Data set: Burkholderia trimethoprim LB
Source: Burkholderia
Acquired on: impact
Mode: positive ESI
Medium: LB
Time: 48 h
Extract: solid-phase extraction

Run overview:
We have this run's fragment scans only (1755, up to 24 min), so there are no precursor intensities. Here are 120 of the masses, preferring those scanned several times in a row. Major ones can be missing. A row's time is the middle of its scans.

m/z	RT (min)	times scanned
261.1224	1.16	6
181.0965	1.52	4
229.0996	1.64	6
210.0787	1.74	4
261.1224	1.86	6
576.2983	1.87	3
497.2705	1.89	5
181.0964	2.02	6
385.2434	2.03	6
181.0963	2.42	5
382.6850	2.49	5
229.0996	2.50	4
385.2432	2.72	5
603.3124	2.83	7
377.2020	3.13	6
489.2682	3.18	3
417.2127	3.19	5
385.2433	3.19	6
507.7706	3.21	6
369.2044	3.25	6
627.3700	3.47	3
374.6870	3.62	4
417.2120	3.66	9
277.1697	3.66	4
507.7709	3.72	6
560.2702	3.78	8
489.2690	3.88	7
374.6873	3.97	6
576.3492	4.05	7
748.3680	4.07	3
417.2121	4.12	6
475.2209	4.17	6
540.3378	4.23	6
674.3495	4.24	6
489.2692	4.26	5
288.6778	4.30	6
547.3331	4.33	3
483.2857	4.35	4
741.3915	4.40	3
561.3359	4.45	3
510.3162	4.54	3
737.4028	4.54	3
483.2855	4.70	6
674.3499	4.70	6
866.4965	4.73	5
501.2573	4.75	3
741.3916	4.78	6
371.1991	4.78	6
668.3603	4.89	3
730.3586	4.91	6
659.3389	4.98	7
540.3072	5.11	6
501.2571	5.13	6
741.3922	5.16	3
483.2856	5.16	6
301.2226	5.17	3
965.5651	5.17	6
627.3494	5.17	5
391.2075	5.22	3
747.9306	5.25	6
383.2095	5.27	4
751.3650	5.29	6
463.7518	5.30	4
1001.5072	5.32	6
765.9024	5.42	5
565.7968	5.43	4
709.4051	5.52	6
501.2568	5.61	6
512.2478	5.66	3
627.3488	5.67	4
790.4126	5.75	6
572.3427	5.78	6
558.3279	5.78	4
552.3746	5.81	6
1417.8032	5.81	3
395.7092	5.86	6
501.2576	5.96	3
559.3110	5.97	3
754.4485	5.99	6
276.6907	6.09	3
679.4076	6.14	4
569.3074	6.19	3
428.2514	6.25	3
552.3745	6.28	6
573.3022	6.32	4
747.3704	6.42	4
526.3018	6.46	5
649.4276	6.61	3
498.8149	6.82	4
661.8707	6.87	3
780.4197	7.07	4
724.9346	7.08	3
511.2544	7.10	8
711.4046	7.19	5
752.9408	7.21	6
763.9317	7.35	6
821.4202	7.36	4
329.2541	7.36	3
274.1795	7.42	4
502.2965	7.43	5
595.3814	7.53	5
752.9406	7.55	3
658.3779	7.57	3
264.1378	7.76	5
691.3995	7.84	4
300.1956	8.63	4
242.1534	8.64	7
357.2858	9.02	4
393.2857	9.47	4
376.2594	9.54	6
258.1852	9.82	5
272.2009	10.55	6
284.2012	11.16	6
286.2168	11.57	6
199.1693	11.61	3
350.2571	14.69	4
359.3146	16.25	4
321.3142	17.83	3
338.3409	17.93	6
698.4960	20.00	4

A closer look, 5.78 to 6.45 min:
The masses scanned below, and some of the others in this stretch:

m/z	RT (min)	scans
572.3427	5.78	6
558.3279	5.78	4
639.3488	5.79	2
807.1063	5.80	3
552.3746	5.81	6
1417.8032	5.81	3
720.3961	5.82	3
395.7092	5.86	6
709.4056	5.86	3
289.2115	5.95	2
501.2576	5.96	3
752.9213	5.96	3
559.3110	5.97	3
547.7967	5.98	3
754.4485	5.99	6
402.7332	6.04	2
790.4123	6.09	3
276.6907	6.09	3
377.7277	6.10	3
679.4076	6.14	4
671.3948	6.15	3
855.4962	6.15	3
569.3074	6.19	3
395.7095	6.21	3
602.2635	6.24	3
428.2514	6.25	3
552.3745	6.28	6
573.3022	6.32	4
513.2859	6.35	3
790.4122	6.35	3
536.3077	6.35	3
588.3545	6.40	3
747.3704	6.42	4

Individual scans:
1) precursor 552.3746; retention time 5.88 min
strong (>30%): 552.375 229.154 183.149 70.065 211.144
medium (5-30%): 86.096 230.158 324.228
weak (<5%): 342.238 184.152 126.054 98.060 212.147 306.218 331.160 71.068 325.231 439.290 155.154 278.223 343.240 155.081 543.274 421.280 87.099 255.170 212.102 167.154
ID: C28H50N5O6+; most likely C28H49N5O6 as [M+H]+. No structure assigned. Class: Carboxylic acids and derivatives.
Chance of each structure for C28H49N5O6 [M+H]+: CC(C)CC(N)C(=O)N1CCCC1C(=O)NC(CC(C)C)C(=O)N1CCCC1C(=O)NC(CC(C)C)C(=O)O: 0.23 | CCC(C)C(N)C(=O)N1CCCC1C(=O)NC(C(=O)N1CCCC1C(=O)NC(C(=O)O)C(C)CC)C(C)CC (in silico): 0.08 | something else: 0.69
Peaks: 70.065 C4H8N+ | 86.096 C5H12N+ | 98.060 C5H8NO+ | 126.054 C6H8NO2+ | 211.144 C11H19N2O2+ | 229.154 C11H21N2O3+ | 306.218 C17H28N3O2+ | 324.228 C17H30N3O3+ | 342.238 C17H32N3O4+ | 552.375 C28H50N5O6+ precursor

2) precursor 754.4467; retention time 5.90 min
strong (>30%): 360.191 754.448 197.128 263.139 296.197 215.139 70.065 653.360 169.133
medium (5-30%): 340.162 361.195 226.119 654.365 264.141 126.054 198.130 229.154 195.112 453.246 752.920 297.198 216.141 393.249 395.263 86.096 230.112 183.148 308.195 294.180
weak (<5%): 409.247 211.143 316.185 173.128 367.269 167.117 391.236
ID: C39H60N7O8+; most likely C39H59N7O8 as [M+H]+. No structure assigned. Class: Polypeptides.
Chance of each structure for C39H59N7O8 [M+H]+: CC(C)C(N)C(=O)N1CCCC1C(=O)NC(C(=O)NC(C(=O)N1CCCC1C(=O)N1CCCC1C(=O)NC(Cc1ccccc1)C(=O)O)C(C)C)C(C)C (in silico): 0.12 | something else: 0.88
Peaks: 70.065 C4H8N+ | 86.096 C5H12N+ | 126.054 C6H8NO2+ | 169.133 C9H17N2O+ | 173.128 C8H17N2O2+ | 195.112 C10H15N2O2+ | 197.128 C10H17N2O2+ | 211.143 C11H19N2O2+ | 215.139 C10H19N2O3+ | 226.119 C10H16N3O3+ | 229.154 C11H21N2O3+ | 230.112 C9H16N3O4+ | 263.139 C14H19N2O3+ | 294.180 C15H24N3O3+ | 296.197 C15H26N3O3+ | 308.195 C16H26N3O3+ | 340.162 C14H22N5O5+ | 409.247 C25H33N2O3+ | 653.360 C34H49N6O7+ | 754.448 C39H60N7O8+ precursor

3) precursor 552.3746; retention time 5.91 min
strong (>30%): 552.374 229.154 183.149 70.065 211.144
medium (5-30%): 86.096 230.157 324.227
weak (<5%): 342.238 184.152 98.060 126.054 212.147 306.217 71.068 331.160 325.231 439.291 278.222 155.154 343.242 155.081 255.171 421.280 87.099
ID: C28H50N5O6+; most likely C28H49N5O6 as [M+H]+. No structure assigned. Class: Carboxylic acids and derivatives.
Chance of each structure for C28H49N5O6 [M+H]+: CC(C)CC(N)C(=O)N1CCCC1C(=O)NC(CC(C)C)C(=O)N1CCCC1C(=O)NC(CC(C)C)C(=O)O: 0.23 | CCC(C)C(N)C(=O)N1CCCC1C(=O)NC(C(=O)N1CCCC1C(=O)NC(C(=O)O)C(C)CC)C(C)CC (in silico): 0.08 | something else: 0.69
Peaks: 70.065 C4H8N+ | 86.096 C5H12N+ | 98.060 C5H8NO+ | 126.054 C6H8NO2+ | 211.144 C11H19N2O2+ | 229.154 C11H21N2O3+ | 324.227 C17H30N3O3+ | 342.238 C17H32N3O4+ | 552.374 C28H50N5O6+ precursor

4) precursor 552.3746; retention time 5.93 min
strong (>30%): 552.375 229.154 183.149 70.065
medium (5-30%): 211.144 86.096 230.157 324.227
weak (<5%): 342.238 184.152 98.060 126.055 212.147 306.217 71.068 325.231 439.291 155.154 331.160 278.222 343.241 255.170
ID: C28H50N5O6+; most likely C28H49N5O6 as [M+H]+. No structure assigned. Class: Carboxylic acids and derivatives.
Chance of each structure for C28H49N5O6 [M+H]+: CC(C)CC(N)C(=O)N1CCCC1C(=O)NC(CC(C)C)C(=O)N1CCCC1C(=O)NC(CC(C)C)C(=O)O: 0.33 | CCC(C)C(N)C(=O)N1CCCC1C(=O)NC(C(=O)N1CCCC1C(=O)NC(C(=O)O)C(C)CC)C(C)CC (in silico): 0.10 | something else: 0.57
Peaks: 70.065 C4H8N+ | 86.096 C5H12N+ | 98.060 C5H8NO+ | 126.055 C6H8NO2+ | 211.144 C11H19N2O2+ | 229.154 C11H21N2O3+ | 306.217 C17H28N3O2+ | 324.227 C17H30N3O3+ | 342.238 C17H32N3O4+ | 552.375 C28H50N5O6+ precursor

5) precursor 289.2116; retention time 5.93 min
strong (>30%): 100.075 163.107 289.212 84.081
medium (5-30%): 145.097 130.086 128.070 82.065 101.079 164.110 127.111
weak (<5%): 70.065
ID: Level 3: related to the [M+H]+ ion of Lys-C8:0, CCCCCCCC(=O)NC(CCCCN)C(=O)O, with +O (+15.9949 Da). 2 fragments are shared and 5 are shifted. Likely C14H28N2O4, observed as [M+H]+. The link is tentative.
Peaks: 84.081 C5H10N+ | 100.075 C5H10NO+ | 127.111 C8H15O+ | 128.070 C6H10NO2+ | 130.086 C6H12NO2+ | 145.097 C6H13N2O2+ | 163.107 C6H15N2O3+ | 289.212 C14H29N2O4+ precursor

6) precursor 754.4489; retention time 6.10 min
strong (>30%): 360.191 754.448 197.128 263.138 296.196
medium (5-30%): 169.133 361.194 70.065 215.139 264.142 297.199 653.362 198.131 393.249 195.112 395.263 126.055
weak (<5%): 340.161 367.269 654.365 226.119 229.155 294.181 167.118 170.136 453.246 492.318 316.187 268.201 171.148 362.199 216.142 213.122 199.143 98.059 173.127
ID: C39H60N7O8+; most likely C39H59N7O8 as [M+H]+. No structure assigned. Class: Polypeptides.
Chance of each structure for C39H59N7O8 [M+H]+: CC(C)C(N)C(=O)N1CCCC1C(=O)NC(C(=O)NC(C(=O)N1CCCC1C(=O)N1CCCC1C(=O)NC(Cc1ccccc1)C(=O)O)C(C)C)C(C)C (in silico): 0.12 | something else: 0.88
Peaks: 70.065 C4H8N+ | 126.055 C6H8NO2+ | 169.133 C9H17N2O+ | 195.112 C10H15N2O2+ | 197.128 C10H17N2O2+ | 215.139 C10H19N2O3+ | 263.138 C14H19N2O3+ | 296.196 C15H26N3O3+ | 340.161 C14H22N5O5+ | 653.362 C34H49N6O7+ | 754.448 C39H60N7O8+ precursor

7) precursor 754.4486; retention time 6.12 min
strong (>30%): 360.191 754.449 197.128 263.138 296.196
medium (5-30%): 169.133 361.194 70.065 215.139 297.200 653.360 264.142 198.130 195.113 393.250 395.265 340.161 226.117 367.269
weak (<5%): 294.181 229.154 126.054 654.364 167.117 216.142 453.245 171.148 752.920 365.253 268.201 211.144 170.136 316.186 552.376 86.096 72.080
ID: C39H60N7O8+; most likely C39H59N7O8 as [M+H]+. No structure assigned. Class: Polypeptides.
Chance of each structure for C39H59N7O8 [M+H]+: CC(C)C(N)C(=O)N1CCCC1C(=O)NC(C(=O)NC(C(=O)N1CCCC1C(=O)N1CCCC1C(=O)NC(Cc1ccccc1)C(=O)O)C(C)C)C(C)C (in silico): 0.12 | something else: 0.88
Peaks: 70.065 C4H8N+ | 126.054 C6H8NO2+ | 169.133 C9H17N2O+ | 195.113 C10H15N2O2+ | 197.128 C10H17N2O2+ | 215.139 C10H19N2O3+ | 226.117 C10H16N3O3+ | 229.154 C11H21N2O3+ | 263.138 C14H19N2O3+ | 294.181 C15H24N3O3+ | 296.196 C15H26N3O3+ | 340.161 C14H22N5O5+ | 393.250 C20H33N4O4+ | 653.360 C34H49N6O7+ | 754.449 C39H60N7O8+ precursor

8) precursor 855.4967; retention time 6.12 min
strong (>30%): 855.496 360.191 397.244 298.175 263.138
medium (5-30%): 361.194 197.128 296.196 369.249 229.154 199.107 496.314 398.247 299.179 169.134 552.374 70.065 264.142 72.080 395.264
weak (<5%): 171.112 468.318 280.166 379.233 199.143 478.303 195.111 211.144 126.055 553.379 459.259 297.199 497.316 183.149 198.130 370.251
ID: C43H67N8O10+; most likely C43H66N8O10 as [M+H]+. No structure assigned. Class: Polypeptides.
Chance of each structure for C43H66N8O10 [M+H]+: CC(C)C(NC(=O)C(NC(=O)C1CCCN1C(=O)C(N)C(C)O)C(C)C)C(=O)NC(C(=O)N1CCCC1C(=O)N1CCCC1C(=O)NC(Cc1ccccc1)C(=O)O)C(C)C: 0.46 | something else: 0.54
Peaks: 70.065 C4H8N+ | 72.080 C4H10N+ | 169.134 C9H17N2O+ | 171.112 C8H15N2O2+ | 197.128 C10H17N2O2+ | 199.107 C9H15N2O3+ | 199.143 C10H19N2O2+ | 229.154 C11H21N2O3+ | 263.138 C14H19N2O3+ | 280.166 C14H22N3O3+ | 296.196 C15H26N3O3+ | 855.496 C43H67N8O10+ precursor

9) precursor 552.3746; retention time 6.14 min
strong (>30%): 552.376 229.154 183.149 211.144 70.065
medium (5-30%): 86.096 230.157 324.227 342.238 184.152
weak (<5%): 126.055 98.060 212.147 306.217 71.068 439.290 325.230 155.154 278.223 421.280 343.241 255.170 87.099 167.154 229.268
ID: C28H50N5O6+; most likely C28H49N5O6 as [M+H]+. No structure assigned. Class: Carboxylic acids and derivatives.
Chance of each structure for C28H49N5O6 [M+H]+: CC(C)CC(N)C(=O)N1CCCC1C(=O)NC(CC(C)C)C(=O)N1CCCC1C(=O)NC(CC(C)C)C(=O)O: 0.33 | CCC(C)C(N)C(=O)N1CCCC1C(=O)NC(C(=O)N1CCCC1C(=O)NC(C(=O)O)C(C)CC)C(C)CC (in silico): 0.10 | something else: 0.57
Peaks: 70.065 C4H8N+ | 86.096 C5H12N+ | 98.060 C5H8NO+ | 126.055 C6H8NO2+ | 211.144 C11H19N2O2+ | 229.154 C11H21N2O3+ | 306.217 C17H28N3O2+ | 324.227 C17H30N3O3+ | 342.238 C17H32N3O4+ | 552.376 C28H50N5O6+ precursor

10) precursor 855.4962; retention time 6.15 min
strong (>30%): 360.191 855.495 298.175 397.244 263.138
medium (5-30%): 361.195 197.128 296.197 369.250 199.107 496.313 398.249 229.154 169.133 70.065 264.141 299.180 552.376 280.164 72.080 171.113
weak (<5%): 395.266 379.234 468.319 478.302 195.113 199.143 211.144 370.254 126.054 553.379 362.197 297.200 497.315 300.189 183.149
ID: C43H67N8O10+; most likely C43H66N8O10 as [M+H]+. No structure assigned. Class: Polypeptides.
Chance of each structure for C43H66N8O10 [M+H]+: CC(C)C(NC(=O)C(NC(=O)C1CCCN1C(=O)C(N)C(C)O)C(C)C)C(=O)NC(C(=O)N1CCCC1C(=O)N1CCCC1C(=O)NC(Cc1ccccc1)C(=O)O)C(C)C: 0.46 | something else: 0.54
Peaks: 70.065 C4H8N+ | 72.080 C4H10N+ | 169.133 C9H17N2O+ | 171.113 C8H15N2O2+ | 197.128 C10H17N2O2+ | 199.107 C9H15N2O3+ | 229.154 C11H21N2O3+ | 263.138 C14H19N2O3+ | 280.164 C14H22N3O3+ | 296.197 C15H26N3O3+ | 855.495 C43H67N8O10+ precursor

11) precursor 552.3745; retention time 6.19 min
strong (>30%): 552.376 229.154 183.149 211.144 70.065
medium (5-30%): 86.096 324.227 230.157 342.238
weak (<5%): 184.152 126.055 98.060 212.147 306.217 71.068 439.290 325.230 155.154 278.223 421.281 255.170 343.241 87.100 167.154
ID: C28H50N5O6+; most likely C28H49N5O6 as [M+H]+. No structure assigned. Class: Carboxylic acids and derivatives.
Chance of each structure for C28H49N5O6 [M+H]+: CC(C)CC(N)C(=O)N1CCCC1C(=O)NC(CC(C)C)C(=O)N1CCCC1C(=O)NC(CC(C)C)C(=O)O: 0.33 | CCC(C)C(N)C(=O)N1CCCC1C(=O)NC(C(=O)N1CCCC1C(=O)NC(C(=O)O)C(C)CC)C(C)CC (in silico): 0.10 | something else: 0.57
Peaks: 70.065 C4H8N+ | 86.096 C5H12N+ | 98.060 C5H8NO+ | 126.055 C6H8NO2+ | 211.144 C11H19N2O2+ | 229.154 C11H21N2O3+ | 306.217 C17H28N3O2+ | 324.227 C17H30N3O3+ | 342.238 C17H32N3O4+ | 552.376 C28H50N5O6+ precursor

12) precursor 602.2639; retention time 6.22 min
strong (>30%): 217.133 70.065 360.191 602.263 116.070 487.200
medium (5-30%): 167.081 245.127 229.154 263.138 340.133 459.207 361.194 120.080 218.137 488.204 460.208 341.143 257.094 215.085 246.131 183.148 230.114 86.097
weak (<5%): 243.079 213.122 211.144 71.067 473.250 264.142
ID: C29H40N5O7S+; most likely C29H39N5O7S as [M+H]+. No structure assigned. Class: Polypeptides.
Chance of each structure for C29H39N5O7S [M+H]+: CSCCC(NC(=O)C1CCC(=O)N1)C(=O)N1CCCC1C(=O)NC(Cc1ccccc1)C(=O)N1CCCC1C(=O)O (in silico): 0.17 | something else: 0.83
Peaks: 70.065 C4H8N+ | 86.097 C5H12N+ | 116.070 C5H10NO2+ | 120.080 C8H10N+ | 167.081 C8H11N2O2+ | 211.144 C11H19N2O2+ | 213.122 C10H17N2O3+ | 217.133 C13H17N2O+ | 229.154 C11H21N2O3+ | 230.114 C9H16N3O4+ | 245.127 C14H17N2O2+ | 263.138 C14H19N2O3+ | 340.133 C15H22N3O4S+ | 487.200 C24H31N4O5S+ | 602.263 C29H40N5O7S+ precursor

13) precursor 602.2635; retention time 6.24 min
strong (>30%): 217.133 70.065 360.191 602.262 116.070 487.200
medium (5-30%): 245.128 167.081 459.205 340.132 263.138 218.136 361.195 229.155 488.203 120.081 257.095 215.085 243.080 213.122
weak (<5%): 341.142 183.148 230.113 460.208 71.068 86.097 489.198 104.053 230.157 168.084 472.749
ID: C29H40N5O7S+; most likely C29H39N5O7S as [M+H]+. No structure assigned. Class: Polypeptides.
Chance of each structure for C29H39N5O7S [M+H]+: CSCCC(NC(=O)C1CCC(=O)N1)C(=O)N1CCCC1C(=O)NC(Cc1ccccc1)C(=O)N1CCCC1C(=O)O (in silico): 0.17 | something else: 0.83
Peaks: 70.065 C4H8N+ | 116.070 C5H10NO2+ | 120.081 C8H10N+ | 167.081 C8H11N2O2+ | 213.122 C10H17N2O3+ | 217.133 C13H17N2O+ | 229.155 C11H21N2O3+ | 230.113 C9H16N3O4+ | 245.128 C14H17N2O2+ | 263.138 C14H19N2O3+ | 340.132 C15H22N3O4S+ | 459.205 C23H31N4O4S+ | 487.200 C24H31N4O5S+ | 602.262 C29H40N5O7S+ precursor

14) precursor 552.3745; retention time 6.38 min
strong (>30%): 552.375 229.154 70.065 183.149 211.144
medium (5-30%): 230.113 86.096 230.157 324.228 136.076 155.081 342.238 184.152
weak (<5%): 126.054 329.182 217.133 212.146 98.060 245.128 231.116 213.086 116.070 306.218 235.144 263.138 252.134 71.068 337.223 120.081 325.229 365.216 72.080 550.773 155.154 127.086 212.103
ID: C28H50N5O6+; most likely C28H49N5O6 as [M+H]+. No structure assigned. Class: Carboxylic acids and derivatives.
Chance of each structure for C28H49N5O6 [M+H]+: CC(C)CC(N)C(=O)N1CCCC1C(=O)NC(CC(C)C)C(=O)N1CCCC1C(=O)NC(CC(C)C)C(=O)O: 0.23 | CCC(C)C(N)C(=O)N1CCCC1C(=O)NC(C(=O)N1CCCC1C(=O)NC(C(=O)O)C(C)CC)C(C)CC (in silico): 0.08 | something else: 0.69
Peaks: 70.065 C4H8N+ | 86.096 C5H12N+ | 98.060 C5H8NO+ | 126.054 C6H8NO2+ | 136.076 C8H10NO+ | 155.081 C7H11N2O2+ | 211.144 C11H19N2O2+ | 217.133 C13H17N2O+ | 229.154 C11H21N2O3+ | 230.113 C9H16N3O4+ | 324.228 C17H30N3O3+ | 329.182 C14H25N4O5+ | 342.238 C17H32N3O4+ | 552.375 C28H50N5O6+ precursor

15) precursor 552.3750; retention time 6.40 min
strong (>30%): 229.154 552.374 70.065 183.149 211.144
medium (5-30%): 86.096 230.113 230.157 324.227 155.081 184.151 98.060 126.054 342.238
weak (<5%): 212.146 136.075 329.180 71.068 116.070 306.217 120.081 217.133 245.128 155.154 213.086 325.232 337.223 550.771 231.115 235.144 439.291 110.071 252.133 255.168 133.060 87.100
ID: C28H50N5O6+; most likely C28H49N5O6 as [M+H]+. No structure assigned. Class: Carboxylic acids and derivatives.
Chance of each structure for C28H49N5O6 [M+H]+: CC(C)CC(N)C(=O)N1CCCC1C(=O)NC(CC(C)C)C(=O)N1CCCC1C(=O)NC(CC(C)C)C(=O)O: 0.23 | CCC(C)C(N)C(=O)N1CCCC1C(=O)NC(C(=O)N1CCCC1C(=O)NC(C(=O)O)C(C)CC)C(C)CC (in silico): 0.08 | something else: 0.69
Peaks: 70.065 C4H8N+ | 86.096 C5H12N+ | 98.060 C5H8NO+ | 126.054 C6H8NO2+ | 136.075 C8H10NO+ | 155.081 C7H11N2O2+ | 211.144 C11H19N2O2+ | 229.154 C11H21N2O3+ | 230.113 C9H16N3O4+ | 324.227 C17H30N3O3+ | 329.180 C14H25N4O5+ | 342.238 C17H32N3O4+ | 552.374 C28H50N5O6+ precursor

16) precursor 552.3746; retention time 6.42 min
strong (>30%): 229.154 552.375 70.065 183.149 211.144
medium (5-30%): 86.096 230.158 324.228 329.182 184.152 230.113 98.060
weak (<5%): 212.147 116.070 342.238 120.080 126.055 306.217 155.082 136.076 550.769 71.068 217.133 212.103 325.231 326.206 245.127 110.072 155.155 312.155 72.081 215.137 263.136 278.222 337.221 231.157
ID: C28H50N5O6+; most likely C28H49N5O6 as [M+H]+. No structure assigned. Class: Carboxylic acids and derivatives.
Chance of each structure for C28H49N5O6 [M+H]+: CC(C)CC(N)C(=O)N1CCCC1C(=O)NC(CC(C)C)C(=O)N1CCCC1C(=O)NC(CC(C)C)C(=O)O: 0.23 | CCC(C)C(N)C(=O)N1CCCC1C(=O)NC(C(=O)N1CCCC1C(=O)NC(C(=O)O)C(C)CC)C(C)CC (in silico): 0.08 | something else: 0.69
Peaks: 70.065 C4H8N+ | 86.096 C5H12N+ | 98.060 C5H8NO+ | 116.070 C5H10NO2+ | 120.080 C8H10N+ | 126.055 C6H8NO2+ | 211.144 C11H19N2O2+ | 229.154 C11H21N2O3+ | 230.113 C9H16N3O4+ | 324.228 C17H30N3O3+ | 329.182 C14H25N4O5+ | 342.238 C17H32N3O4+ | 552.375 C28H50N5O6+ precursor

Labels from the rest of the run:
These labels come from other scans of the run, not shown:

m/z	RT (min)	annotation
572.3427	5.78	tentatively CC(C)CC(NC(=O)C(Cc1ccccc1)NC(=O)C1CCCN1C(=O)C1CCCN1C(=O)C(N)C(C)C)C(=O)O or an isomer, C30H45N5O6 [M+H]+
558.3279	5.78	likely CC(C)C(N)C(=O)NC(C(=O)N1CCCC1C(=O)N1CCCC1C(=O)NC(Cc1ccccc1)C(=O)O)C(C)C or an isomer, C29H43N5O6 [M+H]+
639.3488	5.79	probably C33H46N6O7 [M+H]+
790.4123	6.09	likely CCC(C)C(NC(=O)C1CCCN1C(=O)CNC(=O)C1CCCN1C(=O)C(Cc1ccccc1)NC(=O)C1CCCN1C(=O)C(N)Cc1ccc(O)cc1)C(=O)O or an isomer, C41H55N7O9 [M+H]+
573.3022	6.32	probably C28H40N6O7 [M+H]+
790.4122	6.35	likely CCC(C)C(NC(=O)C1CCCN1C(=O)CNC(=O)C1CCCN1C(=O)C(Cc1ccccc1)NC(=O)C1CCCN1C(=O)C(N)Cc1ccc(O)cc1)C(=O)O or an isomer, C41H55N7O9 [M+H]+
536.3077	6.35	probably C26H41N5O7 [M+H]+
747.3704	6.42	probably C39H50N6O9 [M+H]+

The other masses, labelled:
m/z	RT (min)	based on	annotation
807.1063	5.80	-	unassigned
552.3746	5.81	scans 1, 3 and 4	probably C28H49N5O6 [M+H]+
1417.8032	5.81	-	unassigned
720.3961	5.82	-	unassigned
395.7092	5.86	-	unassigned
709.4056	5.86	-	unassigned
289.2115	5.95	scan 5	probably C14H28N2O4 [M+H]+
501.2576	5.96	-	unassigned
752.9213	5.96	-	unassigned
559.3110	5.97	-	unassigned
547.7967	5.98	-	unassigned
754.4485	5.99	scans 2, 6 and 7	probably C39H59N7O8 [M+H]+
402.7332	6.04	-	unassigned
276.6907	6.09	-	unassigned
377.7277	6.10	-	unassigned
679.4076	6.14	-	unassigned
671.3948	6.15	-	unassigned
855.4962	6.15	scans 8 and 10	probably C43H66N8O10 [M+H]+
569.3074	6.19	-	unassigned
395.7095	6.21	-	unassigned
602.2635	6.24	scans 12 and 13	probably C29H39N5O7S [M+H]+
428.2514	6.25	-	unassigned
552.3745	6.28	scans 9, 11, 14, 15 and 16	probably C28H49N5O6 [M+H]+
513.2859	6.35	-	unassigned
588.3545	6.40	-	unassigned